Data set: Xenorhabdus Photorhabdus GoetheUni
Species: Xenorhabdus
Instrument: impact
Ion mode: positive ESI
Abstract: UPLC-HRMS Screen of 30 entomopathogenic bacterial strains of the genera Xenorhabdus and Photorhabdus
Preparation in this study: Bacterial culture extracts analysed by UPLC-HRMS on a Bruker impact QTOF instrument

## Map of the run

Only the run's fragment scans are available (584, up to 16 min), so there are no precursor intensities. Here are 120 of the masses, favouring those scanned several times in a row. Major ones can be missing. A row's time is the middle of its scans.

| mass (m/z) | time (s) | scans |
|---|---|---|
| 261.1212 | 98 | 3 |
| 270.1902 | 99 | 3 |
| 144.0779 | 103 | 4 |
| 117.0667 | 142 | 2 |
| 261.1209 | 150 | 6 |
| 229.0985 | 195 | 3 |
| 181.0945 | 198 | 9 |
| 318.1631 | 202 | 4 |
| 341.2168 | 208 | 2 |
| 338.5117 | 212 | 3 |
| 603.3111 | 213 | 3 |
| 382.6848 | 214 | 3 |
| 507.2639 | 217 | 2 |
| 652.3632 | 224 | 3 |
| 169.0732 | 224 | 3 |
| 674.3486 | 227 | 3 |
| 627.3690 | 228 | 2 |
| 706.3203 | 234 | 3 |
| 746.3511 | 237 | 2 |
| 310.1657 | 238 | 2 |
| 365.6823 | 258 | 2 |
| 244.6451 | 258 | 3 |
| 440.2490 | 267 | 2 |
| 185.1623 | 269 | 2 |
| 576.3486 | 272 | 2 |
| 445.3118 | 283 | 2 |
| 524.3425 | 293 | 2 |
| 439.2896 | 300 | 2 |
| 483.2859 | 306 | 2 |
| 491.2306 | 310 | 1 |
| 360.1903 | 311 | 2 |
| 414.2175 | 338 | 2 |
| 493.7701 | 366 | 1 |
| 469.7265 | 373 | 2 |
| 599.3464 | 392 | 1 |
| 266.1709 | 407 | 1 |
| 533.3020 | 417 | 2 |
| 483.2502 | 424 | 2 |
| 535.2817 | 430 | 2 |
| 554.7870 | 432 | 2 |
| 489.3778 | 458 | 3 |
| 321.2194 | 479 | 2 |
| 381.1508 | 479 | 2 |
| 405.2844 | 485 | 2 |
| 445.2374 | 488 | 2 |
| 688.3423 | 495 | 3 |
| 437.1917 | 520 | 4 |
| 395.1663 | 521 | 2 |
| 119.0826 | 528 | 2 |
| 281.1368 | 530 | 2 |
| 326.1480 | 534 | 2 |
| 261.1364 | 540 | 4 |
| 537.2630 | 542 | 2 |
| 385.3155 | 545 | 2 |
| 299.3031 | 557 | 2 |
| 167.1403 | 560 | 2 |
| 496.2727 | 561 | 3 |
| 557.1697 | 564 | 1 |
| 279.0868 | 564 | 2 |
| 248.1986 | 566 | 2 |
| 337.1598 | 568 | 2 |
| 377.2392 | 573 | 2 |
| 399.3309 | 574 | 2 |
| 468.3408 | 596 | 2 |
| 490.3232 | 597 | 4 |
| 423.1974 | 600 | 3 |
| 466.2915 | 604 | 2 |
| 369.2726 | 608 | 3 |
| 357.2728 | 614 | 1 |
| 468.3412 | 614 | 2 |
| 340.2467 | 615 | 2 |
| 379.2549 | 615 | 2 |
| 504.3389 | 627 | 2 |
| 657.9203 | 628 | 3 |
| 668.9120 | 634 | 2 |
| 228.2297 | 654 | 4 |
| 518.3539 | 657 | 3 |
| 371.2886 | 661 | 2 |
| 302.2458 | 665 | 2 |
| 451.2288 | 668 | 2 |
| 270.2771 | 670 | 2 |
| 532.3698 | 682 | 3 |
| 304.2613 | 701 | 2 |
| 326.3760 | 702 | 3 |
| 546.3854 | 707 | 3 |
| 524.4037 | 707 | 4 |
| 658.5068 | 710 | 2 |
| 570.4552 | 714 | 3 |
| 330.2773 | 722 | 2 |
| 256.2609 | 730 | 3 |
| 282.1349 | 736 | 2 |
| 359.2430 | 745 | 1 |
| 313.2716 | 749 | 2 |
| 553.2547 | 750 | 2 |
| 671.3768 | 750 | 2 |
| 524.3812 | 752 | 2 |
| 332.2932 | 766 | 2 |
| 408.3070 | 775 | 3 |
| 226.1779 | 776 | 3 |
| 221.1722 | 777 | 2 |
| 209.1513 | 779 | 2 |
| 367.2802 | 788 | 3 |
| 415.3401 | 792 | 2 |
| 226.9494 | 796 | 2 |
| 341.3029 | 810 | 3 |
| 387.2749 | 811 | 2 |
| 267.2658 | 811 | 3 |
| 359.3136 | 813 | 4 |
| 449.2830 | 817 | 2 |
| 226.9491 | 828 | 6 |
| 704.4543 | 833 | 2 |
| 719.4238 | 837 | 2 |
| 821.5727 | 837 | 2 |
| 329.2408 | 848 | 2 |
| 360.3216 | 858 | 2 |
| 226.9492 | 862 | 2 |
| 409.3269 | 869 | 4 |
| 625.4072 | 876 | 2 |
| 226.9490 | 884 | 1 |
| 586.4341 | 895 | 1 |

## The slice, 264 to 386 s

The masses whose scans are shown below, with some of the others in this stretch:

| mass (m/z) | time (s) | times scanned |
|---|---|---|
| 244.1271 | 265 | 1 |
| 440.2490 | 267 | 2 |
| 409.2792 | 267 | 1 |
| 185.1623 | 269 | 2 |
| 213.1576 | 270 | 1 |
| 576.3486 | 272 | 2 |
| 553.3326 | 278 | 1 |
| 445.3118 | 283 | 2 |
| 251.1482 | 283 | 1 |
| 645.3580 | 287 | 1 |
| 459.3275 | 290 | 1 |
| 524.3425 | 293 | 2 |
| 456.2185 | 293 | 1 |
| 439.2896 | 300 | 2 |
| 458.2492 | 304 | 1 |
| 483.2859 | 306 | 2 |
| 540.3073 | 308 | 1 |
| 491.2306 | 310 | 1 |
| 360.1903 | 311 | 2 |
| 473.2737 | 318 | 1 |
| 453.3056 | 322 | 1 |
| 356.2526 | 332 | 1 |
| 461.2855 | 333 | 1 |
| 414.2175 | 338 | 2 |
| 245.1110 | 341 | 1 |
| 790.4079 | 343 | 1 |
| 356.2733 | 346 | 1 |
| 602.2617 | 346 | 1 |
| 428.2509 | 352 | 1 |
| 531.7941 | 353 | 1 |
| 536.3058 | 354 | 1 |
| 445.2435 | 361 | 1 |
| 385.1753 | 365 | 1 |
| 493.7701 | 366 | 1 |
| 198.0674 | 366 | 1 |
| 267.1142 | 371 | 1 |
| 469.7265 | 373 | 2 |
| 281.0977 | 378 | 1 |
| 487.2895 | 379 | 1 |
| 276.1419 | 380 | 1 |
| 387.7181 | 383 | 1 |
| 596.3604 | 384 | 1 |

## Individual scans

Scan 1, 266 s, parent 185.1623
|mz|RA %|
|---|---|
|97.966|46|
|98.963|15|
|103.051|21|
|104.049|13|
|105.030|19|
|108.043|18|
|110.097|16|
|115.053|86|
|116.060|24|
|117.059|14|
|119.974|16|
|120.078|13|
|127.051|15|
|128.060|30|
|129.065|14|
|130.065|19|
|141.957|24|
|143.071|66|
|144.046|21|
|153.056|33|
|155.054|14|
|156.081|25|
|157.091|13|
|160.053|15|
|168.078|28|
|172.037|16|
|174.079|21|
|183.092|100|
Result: No annotation.

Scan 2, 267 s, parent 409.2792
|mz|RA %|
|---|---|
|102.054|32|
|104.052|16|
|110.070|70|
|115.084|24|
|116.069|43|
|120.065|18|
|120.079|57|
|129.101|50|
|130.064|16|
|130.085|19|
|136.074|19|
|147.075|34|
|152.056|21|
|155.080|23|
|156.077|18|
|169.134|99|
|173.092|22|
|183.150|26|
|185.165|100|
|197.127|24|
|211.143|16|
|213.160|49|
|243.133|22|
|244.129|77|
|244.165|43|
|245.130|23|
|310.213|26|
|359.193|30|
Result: Fragments with one fitting formula: 155.080 C7H11N2O2+, 147.075 C5H11N2O3+, 136.074 C8H10NO+, 130.085 C6H12NO2+, 130.064 C9H8N+, 120.079 C8H10N+, 120.065 C4H10NO3+, 102.054 C4H8NO2+. Often a marker: 136.074 (tyrosine immonium), 130.064 (indole methylene), 120.079 (phenylalanine immonium); isomers are possible.

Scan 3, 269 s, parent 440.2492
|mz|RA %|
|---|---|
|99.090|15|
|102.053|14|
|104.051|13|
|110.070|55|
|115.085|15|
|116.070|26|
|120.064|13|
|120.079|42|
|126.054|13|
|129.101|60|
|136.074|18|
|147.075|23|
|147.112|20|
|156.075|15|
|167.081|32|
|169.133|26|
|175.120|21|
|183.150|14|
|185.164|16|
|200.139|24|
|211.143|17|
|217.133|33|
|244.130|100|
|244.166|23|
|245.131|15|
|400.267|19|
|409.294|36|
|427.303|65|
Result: C20H34N5O6+; most likely C20H33N5O6 as [M+H]+. No structure assigned. A better scan would help confirm this. Confidence 0.85.
Peaks: 110.070 C5H8N3+; 116.070 C5H10NO2+; 120.064 C4H10NO3+; 120.079 C8H10N+; 126.054 C6H8NO2+; 129.101 C6H13N2O+; 136.074 C8H10NO+; 147.075 C5H11N2O3+; 147.112 C6H15N2O2+; 156.075 C6H10N3O2+; 169.133 C9H17N2O+; 211.143 C11H19N2O2+; 244.130 C13H16N4O+•; 244.166 C14H20N4+•
Chance of each structure for C20H33N5O6 [M+H]+: CC(C)C(NC(=O)C1CCCN1)C(=O)N1CCCC1C(=O)NC(CCC(N)=O)C(=O)O (in silico): 0.19; something else: 0.81

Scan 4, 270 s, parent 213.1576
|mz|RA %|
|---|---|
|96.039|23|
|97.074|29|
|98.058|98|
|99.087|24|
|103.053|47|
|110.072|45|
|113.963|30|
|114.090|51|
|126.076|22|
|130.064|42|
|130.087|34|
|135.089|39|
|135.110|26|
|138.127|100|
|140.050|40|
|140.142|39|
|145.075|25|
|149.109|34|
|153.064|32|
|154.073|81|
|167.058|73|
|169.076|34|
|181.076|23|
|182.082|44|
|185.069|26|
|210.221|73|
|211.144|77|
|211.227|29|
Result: Neutral losses: C6H6 to 135.110. Fragments with one fitting formula: 140.142 C9H18N+, 138.127 C9H16N+, 114.090 C6H12NO+.

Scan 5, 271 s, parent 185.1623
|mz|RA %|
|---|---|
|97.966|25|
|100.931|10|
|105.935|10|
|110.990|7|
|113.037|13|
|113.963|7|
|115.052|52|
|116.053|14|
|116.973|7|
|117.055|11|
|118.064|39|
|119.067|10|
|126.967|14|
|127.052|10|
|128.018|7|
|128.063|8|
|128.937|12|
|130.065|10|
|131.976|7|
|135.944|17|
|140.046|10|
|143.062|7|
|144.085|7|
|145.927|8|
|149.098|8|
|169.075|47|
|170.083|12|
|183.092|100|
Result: Not annotated.

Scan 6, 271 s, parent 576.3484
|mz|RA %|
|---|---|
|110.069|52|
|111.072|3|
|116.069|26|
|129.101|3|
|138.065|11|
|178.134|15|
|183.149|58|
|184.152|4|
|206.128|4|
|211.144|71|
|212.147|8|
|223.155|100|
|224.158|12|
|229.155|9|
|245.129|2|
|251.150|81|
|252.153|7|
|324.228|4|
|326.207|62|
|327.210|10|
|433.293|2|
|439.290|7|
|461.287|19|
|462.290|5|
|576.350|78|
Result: Fragments with one fitting formula: 138.065 C6H8N3O+, 116.069 C5H10NO2+.

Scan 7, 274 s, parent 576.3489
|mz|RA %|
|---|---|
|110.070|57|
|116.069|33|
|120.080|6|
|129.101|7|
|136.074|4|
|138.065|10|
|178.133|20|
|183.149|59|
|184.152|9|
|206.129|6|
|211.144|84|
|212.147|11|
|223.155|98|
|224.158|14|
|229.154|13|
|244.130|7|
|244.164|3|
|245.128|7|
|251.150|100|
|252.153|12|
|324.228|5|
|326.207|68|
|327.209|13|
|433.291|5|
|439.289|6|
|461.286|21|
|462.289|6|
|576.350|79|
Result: Fragments with one fitting formula: 138.065 C6H8N3O+, 129.101 C6H13N2O+, 120.080 C8H10N+, 116.069 C5H10NO2+.

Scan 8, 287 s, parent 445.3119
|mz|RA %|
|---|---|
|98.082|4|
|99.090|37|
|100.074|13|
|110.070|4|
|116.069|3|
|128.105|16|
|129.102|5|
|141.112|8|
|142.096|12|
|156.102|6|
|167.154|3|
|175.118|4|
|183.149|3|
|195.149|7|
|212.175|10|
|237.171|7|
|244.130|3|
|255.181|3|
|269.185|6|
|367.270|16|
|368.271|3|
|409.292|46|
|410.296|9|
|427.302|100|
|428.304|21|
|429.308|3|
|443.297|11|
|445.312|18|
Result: Best ion formula, uncertain: C20H41N6O5+. This ion alone may not settle the call.

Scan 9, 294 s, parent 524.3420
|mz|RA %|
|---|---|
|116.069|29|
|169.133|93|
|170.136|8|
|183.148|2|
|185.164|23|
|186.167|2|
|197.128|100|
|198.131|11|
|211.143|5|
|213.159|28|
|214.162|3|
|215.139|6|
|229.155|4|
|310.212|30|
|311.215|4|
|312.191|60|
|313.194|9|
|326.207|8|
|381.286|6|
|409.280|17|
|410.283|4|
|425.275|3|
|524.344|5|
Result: The ion is C26H46N5O6+. A better scan would help confirm this.

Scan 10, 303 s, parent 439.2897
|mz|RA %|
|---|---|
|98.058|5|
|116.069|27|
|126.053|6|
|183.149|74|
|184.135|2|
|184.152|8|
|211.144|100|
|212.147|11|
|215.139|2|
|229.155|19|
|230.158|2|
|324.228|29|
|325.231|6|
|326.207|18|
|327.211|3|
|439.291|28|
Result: The ion is C22H39N4O5+. A better scan would help confirm this.

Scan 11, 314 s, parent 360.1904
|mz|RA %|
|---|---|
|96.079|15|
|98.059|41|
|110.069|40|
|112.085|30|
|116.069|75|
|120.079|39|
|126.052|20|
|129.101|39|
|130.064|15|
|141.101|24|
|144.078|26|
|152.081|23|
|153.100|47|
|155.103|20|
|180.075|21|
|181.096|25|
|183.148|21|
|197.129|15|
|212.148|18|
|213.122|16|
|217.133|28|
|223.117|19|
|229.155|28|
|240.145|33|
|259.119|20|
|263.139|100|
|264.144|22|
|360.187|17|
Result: C19H26N3O4+; most likely C19H25N3O4 as [M+H]+. No structure assigned. A better scan would help confirm this. Confidence 0.71.
Peaks: 96.079 C6H10N+; 98.059 C5H8NO+; 112.085 C5H10N3+; 116.069 C5H10NO2+; 120.079 C8H10N+; 129.101 C6H13N2O+; 130.064 C9H8N+; 141.101 C7H13N2O+; 152.081 C7H10N3O+; 153.100 C8H13N2O+; 180.075 C8H10N3O2+ (C11H16O2 lost); 181.096 C9H13N2O2+ (C10H13NO2 lost); 183.148 C10H19N2O+ (C9H7NO3 lost); 213.122 C10H17N2O3+ (C9H9NO lost); 223.117 C12H17NO3+•; 229.155 C14H19N3+•; 240.145 C12H20N2O3+•; 259.119 C15H17NO3+•; 263.139 C17H17N3+•; 360.187 precursor
Chance of each structure for C19H25N3O4 [M+H]+: Pro-Pro-Phe, O=C(O)C(Cc1ccccc1)NC(=O)C1CCCN1C(=O)C1CCCN1: 0.25; Pro-Phe-Pro, O=C(NC(Cc1ccccc1)C(=O)N1CCCC1C(=O)O)C1CCCN1: 0.06; Phe-Pro-Pro, NC(Cc1ccccc1)C(=O)N1CCCC1C(=O)N1CCCC1C(=O)O: 0.04; something else: 0.65

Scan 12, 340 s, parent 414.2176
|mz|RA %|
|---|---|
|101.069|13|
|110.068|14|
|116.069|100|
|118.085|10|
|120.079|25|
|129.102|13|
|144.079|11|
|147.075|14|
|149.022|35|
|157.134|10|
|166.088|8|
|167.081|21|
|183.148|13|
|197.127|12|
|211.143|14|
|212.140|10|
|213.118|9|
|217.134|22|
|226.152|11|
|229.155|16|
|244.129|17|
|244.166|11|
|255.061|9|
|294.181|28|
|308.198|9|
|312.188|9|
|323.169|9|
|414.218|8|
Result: Fragments with one fitting formula: 147.075 C5H11N2O3+, 118.085 C5H12NO2+, 116.069 C5H10NO2+.

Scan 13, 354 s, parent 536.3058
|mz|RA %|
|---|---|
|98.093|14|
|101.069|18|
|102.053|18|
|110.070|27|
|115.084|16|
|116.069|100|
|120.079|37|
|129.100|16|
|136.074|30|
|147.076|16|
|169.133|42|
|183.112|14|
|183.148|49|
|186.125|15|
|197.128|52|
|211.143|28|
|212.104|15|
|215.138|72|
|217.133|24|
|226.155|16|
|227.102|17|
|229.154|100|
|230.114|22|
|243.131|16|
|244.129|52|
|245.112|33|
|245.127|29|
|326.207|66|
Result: Best ion formula, uncertain: C26H42N5O7+. A better scan would help confirm this. Confidence 0.90.
Peaks: 102.053 C4H8NO2+; 110.070 C5H8N3+; 116.069 C5H10NO2+; 120.079 C8H10N+; 136.074 C8H10NO+; 147.076 C5H11N2O3+; 169.133 C9H17N2O+; 183.148 C10H19N2O+; 197.128 C10H17N2O2+; 212.104 C12H12N4+•; 217.133 C13H17N2O+; 243.131 C9H17N5O3+•; 245.127 C14H17N2O2+

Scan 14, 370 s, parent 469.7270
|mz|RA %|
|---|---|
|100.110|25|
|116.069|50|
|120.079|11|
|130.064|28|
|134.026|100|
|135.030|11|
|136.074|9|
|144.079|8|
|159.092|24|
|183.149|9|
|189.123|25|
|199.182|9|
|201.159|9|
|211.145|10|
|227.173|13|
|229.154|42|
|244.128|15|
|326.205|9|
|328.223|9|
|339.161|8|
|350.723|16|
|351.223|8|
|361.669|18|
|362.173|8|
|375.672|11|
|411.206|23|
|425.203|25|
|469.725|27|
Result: Fragments with one fitting formula: 144.079 C10H10N+, 136.074 C8H10NO+, 130.064 C9H8N+, 116.069 C5H10NO2+. Often a marker: 130.064 (indole methylene); isomers are possible.

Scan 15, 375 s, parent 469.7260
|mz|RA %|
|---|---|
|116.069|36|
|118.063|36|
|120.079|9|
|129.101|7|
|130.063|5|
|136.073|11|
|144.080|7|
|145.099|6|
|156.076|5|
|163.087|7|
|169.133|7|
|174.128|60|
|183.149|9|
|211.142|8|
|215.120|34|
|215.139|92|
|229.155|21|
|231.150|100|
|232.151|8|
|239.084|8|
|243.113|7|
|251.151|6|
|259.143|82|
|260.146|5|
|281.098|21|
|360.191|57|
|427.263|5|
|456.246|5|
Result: Fragments with one fitting formula: 145.099 C11H13+, 144.080 C10H10N+, 130.063 C9H8N+, 120.079 C8H10N+, 116.069 C5H10NO2+.

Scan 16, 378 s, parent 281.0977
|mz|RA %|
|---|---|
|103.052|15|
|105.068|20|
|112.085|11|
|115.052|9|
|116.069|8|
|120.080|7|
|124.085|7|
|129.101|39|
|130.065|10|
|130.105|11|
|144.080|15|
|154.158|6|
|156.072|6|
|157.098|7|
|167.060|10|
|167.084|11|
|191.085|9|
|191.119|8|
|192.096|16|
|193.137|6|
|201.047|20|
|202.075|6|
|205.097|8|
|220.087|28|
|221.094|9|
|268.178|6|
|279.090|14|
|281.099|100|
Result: Fragments with one fitting formula: 129.101 C6H13N2O+, 116.069 C5H10NO2+.

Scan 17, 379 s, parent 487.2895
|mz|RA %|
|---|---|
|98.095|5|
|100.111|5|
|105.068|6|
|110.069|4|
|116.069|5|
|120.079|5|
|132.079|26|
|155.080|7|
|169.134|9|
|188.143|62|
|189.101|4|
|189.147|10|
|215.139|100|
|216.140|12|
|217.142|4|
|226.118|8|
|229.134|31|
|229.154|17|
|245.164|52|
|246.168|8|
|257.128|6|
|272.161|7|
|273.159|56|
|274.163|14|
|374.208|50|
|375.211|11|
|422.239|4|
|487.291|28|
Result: Fragments with one fitting formula: 155.080 C7H11N2O2+, 132.079 C9H10N+, 100.111 C6H14N+.

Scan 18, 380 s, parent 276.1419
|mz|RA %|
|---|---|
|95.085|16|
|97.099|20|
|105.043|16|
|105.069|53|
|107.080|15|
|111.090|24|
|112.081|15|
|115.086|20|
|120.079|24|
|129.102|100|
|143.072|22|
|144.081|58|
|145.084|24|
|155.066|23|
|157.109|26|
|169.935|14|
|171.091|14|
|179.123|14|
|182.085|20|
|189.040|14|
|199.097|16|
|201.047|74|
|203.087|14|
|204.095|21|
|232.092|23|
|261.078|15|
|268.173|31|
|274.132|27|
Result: Fragments with one fitting formula: 115.086 C5H11N2O+, 111.090 C6H11N2+, 107.080 C3H11N2O2+, 105.069 C8H9+.

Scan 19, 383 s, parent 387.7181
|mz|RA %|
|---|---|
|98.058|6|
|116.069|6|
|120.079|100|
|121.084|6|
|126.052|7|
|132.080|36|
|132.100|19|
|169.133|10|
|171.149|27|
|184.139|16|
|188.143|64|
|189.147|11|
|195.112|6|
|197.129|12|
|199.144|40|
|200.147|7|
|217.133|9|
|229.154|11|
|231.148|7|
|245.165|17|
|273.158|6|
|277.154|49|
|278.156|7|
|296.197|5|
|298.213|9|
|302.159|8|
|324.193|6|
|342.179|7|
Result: Fragments with one fitting formula: 169.133 C9H17N2O+, 132.080 C9H10N+, 120.079 C8H10N+. Often a marker: 120.079 (phenylalanine immonium); isomers are possible.

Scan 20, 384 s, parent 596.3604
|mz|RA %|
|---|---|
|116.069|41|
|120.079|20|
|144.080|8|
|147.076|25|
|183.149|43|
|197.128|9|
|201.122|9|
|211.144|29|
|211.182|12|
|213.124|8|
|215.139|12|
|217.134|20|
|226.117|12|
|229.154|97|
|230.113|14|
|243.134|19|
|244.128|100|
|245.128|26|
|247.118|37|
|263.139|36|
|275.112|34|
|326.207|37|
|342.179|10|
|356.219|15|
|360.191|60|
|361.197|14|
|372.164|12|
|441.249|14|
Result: Fragments with one fitting formula: 147.076 C5H11N2O3+, 144.080 C10H10N+, 120.079 C8H10N+, 116.069 C5H10NO2+. Often a marker: 120.079 (phenylalanine immonium); isomers are possible.

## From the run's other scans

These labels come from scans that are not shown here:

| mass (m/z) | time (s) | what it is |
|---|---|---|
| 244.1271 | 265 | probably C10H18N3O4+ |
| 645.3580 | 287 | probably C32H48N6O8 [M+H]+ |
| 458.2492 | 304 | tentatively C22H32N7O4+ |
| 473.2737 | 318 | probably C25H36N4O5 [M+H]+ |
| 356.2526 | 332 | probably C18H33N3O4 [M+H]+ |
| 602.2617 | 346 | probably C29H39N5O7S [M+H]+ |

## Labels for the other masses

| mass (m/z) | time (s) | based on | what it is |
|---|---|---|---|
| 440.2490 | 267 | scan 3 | probably C20H33N5O6 [M+H]+ |
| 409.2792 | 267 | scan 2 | not assigned |
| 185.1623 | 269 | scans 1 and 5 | not assigned |
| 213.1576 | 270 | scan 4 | not assigned |
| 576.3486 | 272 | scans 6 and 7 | not assigned |
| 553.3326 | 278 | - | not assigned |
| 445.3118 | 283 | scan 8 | tentatively C20H41N6O5+ |
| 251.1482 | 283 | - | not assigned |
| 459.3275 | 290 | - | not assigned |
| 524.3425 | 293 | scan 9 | probably C26H46N5O6+ |
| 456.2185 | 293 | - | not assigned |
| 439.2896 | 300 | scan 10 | probably C22H39N4O5+ |
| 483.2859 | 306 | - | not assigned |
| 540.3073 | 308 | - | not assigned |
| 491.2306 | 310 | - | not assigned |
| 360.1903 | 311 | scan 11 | probably C19H25N3O4 [M+H]+ |
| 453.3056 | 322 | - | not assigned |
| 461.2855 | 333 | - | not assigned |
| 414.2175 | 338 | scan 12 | not assigned |
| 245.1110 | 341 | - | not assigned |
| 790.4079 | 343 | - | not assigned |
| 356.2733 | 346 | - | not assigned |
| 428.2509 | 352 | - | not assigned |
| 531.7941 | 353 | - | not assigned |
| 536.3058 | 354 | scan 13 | tentatively C26H42N5O7+ |
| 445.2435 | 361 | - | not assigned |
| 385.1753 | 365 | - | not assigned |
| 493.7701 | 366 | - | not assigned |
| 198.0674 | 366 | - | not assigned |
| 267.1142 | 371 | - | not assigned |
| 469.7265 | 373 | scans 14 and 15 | not assigned |
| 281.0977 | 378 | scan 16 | not assigned |
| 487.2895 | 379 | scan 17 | not assigned |
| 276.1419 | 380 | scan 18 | not assigned |
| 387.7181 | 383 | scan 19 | not assigned |
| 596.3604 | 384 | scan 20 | not assigned |